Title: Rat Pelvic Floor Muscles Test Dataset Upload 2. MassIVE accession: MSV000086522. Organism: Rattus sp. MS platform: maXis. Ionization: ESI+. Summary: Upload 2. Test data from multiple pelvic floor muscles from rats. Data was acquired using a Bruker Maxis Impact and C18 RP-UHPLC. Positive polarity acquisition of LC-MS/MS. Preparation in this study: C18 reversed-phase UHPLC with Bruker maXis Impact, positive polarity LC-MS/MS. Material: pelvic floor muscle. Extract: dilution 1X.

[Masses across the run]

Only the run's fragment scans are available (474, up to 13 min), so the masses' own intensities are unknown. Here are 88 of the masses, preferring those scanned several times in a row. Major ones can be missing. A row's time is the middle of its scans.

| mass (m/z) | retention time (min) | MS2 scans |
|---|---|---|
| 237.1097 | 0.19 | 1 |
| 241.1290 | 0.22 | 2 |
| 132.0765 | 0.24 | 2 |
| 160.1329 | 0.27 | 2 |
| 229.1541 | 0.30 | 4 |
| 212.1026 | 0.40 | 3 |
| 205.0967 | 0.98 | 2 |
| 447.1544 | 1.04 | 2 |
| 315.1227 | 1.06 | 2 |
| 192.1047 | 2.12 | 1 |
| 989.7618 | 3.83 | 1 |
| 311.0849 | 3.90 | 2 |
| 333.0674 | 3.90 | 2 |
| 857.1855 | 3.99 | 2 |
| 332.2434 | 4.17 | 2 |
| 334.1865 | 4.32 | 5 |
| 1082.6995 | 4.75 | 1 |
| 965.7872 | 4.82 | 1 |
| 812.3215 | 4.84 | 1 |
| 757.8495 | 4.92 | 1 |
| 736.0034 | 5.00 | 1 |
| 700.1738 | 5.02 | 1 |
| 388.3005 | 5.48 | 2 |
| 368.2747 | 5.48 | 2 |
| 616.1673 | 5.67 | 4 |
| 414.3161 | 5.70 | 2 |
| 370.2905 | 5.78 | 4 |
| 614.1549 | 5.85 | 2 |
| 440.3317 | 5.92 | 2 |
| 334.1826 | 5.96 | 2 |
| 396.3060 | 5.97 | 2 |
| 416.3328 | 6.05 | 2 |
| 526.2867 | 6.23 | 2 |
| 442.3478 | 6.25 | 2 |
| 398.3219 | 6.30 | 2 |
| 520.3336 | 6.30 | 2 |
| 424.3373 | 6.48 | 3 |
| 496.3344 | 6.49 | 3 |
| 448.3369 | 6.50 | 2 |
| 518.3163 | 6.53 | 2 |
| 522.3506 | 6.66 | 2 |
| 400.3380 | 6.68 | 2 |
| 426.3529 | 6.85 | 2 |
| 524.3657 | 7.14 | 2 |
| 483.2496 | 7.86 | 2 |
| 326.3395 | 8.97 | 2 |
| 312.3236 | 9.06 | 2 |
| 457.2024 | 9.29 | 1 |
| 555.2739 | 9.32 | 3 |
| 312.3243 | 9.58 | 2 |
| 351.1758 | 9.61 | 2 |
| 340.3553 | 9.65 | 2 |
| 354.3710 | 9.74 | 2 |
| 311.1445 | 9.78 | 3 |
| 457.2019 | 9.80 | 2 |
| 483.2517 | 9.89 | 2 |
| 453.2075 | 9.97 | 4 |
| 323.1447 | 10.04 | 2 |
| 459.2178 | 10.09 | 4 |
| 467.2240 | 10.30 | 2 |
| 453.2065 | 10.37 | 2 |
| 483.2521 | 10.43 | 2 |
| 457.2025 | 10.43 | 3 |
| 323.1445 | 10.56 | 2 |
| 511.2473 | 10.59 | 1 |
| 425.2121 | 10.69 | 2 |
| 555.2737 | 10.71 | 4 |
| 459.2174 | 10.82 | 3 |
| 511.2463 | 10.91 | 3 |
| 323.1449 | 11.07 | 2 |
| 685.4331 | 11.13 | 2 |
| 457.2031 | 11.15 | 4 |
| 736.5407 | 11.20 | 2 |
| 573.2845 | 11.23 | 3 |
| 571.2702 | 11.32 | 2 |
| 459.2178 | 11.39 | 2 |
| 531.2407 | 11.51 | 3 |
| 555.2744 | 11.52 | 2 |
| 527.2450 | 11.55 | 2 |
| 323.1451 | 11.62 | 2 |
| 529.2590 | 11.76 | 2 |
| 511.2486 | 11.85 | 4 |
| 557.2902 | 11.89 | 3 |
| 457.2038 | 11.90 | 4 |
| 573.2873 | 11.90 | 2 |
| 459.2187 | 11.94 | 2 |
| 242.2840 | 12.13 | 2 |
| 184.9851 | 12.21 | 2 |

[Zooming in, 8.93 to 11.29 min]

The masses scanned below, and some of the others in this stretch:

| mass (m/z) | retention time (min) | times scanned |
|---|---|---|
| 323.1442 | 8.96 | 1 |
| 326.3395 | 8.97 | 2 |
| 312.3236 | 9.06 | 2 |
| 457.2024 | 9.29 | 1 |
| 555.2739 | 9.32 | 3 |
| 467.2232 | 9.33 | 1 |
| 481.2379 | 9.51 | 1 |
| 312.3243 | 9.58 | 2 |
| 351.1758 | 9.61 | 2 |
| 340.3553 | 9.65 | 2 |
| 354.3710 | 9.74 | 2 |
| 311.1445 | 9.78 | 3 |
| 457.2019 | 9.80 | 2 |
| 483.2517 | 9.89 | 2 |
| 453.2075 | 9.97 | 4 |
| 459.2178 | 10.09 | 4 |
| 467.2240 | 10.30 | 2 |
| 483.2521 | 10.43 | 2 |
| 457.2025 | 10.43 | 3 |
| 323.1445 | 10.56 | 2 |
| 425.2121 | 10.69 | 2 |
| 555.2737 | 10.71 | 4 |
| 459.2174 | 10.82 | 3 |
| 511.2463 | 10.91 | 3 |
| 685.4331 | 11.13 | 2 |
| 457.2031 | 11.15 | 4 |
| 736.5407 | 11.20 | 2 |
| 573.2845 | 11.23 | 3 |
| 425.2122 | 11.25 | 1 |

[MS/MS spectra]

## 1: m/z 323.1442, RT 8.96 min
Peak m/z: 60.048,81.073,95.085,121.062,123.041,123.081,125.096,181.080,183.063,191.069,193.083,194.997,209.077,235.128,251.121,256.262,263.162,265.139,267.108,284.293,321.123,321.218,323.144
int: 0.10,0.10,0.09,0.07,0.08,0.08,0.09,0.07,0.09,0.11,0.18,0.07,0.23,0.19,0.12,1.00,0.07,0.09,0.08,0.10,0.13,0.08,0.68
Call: Small ions: 125.096 C8H13O+, 95.085 C7H11+.

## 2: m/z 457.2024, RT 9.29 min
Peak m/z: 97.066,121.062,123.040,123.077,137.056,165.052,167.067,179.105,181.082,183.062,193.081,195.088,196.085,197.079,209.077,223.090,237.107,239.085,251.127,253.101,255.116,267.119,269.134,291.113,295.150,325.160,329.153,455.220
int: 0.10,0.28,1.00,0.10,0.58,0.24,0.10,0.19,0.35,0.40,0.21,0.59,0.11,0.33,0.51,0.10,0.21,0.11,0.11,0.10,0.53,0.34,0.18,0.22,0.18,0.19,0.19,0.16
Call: Mass differences fit C5H8O4 to 325.160, C6H10O5 to 295.150.

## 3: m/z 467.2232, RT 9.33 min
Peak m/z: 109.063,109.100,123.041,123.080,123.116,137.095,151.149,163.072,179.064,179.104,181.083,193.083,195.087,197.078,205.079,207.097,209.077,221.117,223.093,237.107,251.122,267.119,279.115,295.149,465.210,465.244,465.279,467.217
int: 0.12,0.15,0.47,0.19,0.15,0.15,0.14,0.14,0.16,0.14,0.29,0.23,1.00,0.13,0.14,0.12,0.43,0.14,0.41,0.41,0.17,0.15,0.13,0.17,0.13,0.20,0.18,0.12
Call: Small ions: 151.149 C11H19+, 123.116 C9H15+, 123.080 C8H11O+.

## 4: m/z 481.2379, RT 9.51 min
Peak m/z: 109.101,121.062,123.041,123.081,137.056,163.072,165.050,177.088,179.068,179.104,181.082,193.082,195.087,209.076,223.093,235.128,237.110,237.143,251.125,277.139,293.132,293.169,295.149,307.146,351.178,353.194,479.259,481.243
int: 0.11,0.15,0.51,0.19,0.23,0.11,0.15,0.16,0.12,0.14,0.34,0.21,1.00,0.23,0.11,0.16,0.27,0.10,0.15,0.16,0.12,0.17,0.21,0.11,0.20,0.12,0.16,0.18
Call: Small ions: 109.101 C8H13+.

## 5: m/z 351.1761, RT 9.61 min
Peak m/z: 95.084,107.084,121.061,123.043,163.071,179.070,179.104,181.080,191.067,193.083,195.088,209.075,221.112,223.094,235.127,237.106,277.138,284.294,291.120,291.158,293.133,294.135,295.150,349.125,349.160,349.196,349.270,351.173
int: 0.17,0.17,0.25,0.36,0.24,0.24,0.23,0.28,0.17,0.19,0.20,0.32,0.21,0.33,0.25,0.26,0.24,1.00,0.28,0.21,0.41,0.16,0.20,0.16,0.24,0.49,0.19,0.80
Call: Not annotated.

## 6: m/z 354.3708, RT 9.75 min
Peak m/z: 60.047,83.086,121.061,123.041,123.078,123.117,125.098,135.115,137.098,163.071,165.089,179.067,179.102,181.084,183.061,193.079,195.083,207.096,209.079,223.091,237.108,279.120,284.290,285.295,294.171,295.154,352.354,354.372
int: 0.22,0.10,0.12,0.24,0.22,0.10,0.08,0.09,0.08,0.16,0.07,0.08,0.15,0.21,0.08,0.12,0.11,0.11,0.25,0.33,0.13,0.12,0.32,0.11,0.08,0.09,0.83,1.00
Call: Ion formula probably C23H48NO+. This scan alone may not settle the call. Much of the strong signal is not assigned to this ion.

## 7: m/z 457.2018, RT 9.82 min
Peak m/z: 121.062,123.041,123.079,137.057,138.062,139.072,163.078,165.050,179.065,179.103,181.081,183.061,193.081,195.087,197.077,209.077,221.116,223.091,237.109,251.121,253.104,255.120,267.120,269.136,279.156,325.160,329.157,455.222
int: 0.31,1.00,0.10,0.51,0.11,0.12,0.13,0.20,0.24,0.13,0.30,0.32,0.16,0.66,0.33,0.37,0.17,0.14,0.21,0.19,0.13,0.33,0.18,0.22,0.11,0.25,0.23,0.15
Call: Mass differences fit C5H8O4 to 325.160.

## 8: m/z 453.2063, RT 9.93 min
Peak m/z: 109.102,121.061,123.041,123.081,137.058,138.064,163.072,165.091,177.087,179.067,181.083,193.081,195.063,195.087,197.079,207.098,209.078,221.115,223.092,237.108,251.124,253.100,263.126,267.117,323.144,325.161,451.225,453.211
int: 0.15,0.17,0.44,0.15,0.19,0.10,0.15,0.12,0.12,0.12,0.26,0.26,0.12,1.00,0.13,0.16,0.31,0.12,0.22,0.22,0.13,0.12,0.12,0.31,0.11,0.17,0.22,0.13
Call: Small ions: 165.091 C10H13O2+, 109.102 C8H13+.

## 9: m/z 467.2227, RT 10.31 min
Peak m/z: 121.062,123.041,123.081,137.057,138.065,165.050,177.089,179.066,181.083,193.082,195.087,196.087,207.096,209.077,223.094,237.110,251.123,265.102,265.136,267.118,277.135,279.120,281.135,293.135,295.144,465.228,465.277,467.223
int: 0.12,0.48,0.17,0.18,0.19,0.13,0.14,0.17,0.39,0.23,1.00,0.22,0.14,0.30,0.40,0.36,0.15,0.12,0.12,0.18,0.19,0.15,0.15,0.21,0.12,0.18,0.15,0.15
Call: Small ions: 123.081 C8H11O+.

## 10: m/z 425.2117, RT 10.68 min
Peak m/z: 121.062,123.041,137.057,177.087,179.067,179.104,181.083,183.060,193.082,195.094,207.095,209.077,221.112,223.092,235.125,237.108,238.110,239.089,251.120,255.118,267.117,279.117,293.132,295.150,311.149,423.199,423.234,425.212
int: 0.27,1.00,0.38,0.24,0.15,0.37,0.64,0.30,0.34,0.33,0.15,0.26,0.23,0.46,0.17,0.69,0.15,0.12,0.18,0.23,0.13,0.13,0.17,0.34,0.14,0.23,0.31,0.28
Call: Ion formula probably C20H34NaO8+. This scan alone may not settle the call.

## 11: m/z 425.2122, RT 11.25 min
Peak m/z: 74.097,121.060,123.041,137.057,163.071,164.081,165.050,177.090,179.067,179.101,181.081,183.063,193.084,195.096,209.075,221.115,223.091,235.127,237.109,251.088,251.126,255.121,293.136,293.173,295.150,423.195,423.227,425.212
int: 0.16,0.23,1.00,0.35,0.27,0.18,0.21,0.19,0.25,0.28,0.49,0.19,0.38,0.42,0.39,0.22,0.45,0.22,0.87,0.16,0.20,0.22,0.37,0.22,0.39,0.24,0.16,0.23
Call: C20H34NaO8+; most likely C20H34O8 as [M+Na]+. No structure assigned. Confidence 0.88.
Annotated peaks: 425.212 precursor; 295.150 C14H24NaO5+ (C6H10O3 lost); 293.173 C17H25O4+; 293.136 C14H22NaO5+ (C6H12O3 lost); 251.126 C12H20NaO4+ (C8H14O4 lost); 251.088 C11H16NaO5+ (C9H18O3 lost); 237.109 C11H18NaO4+ (C9H16O4 lost); 221.115 C11H18NaO3+; 193.084 C9H14NaO3+; 183.063 C7H12NaO4+; 179.067 C8H12NaO3+; 177.090 C11H13O2+; 137.057 C6H10NaO2+

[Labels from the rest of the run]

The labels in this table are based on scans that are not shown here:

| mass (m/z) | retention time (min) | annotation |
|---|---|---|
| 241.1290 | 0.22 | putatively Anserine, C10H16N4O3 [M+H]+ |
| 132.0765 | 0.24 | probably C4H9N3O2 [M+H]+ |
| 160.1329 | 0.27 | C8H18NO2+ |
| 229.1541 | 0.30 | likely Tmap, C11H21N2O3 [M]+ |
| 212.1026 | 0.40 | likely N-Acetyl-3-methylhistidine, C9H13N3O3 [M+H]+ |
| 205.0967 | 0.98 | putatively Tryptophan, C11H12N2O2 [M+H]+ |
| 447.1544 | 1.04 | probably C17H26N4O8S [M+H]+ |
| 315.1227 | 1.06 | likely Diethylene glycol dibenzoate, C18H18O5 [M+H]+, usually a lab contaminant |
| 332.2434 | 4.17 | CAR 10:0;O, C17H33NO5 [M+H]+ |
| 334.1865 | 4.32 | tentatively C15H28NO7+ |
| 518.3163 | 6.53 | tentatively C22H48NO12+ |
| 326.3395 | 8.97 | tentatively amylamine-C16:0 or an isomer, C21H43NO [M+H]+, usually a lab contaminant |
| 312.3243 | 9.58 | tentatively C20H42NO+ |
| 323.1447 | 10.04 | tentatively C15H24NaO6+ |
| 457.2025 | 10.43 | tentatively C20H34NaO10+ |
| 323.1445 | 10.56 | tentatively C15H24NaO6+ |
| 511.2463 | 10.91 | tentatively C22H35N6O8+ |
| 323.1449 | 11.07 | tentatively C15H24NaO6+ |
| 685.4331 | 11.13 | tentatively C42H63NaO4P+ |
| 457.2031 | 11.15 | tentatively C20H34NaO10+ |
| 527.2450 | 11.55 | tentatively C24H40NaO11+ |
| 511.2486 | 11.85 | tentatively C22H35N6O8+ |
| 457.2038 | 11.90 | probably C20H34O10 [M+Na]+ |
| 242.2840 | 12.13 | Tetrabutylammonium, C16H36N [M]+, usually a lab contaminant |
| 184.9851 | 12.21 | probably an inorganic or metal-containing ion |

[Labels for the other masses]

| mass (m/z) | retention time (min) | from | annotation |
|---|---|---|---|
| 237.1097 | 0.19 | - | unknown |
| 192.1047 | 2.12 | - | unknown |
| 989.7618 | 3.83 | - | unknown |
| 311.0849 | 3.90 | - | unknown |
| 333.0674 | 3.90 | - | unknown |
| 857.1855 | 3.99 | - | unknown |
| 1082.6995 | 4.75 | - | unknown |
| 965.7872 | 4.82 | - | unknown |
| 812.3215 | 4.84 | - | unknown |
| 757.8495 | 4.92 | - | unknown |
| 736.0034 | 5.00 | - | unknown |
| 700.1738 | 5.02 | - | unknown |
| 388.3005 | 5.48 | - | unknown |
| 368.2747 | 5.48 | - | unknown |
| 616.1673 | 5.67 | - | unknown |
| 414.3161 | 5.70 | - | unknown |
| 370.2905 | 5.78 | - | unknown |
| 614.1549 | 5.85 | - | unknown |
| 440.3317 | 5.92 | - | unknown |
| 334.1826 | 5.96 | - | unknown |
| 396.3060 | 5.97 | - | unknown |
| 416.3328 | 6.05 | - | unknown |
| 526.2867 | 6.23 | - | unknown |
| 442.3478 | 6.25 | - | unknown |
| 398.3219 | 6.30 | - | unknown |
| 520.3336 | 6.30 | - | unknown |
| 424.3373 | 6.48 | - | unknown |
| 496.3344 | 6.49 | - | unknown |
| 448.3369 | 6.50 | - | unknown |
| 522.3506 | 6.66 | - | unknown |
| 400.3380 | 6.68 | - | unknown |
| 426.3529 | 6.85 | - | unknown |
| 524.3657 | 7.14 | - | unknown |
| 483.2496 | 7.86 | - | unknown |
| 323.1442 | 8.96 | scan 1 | unknown |
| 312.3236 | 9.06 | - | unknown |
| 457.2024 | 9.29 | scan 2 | unknown |
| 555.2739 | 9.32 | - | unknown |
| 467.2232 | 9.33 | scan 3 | unknown |
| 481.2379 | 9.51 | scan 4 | unknown |
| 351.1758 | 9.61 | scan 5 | unknown |
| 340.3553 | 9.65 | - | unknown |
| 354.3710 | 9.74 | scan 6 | tentatively C23H48NO+ (the spectrum may be mixed) |
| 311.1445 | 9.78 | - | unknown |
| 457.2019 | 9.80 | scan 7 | unknown |
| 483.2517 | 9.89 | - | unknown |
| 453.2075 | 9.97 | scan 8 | unknown |
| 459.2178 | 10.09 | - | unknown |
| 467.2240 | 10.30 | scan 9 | unknown |
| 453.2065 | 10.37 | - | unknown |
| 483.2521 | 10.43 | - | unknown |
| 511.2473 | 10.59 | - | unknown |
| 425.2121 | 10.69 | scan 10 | tentatively C20H34NaO8+ |
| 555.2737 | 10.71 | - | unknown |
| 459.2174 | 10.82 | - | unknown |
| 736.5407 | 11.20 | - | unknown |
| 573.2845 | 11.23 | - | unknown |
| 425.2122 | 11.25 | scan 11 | probably C20H34O8 [M+Na]+ |
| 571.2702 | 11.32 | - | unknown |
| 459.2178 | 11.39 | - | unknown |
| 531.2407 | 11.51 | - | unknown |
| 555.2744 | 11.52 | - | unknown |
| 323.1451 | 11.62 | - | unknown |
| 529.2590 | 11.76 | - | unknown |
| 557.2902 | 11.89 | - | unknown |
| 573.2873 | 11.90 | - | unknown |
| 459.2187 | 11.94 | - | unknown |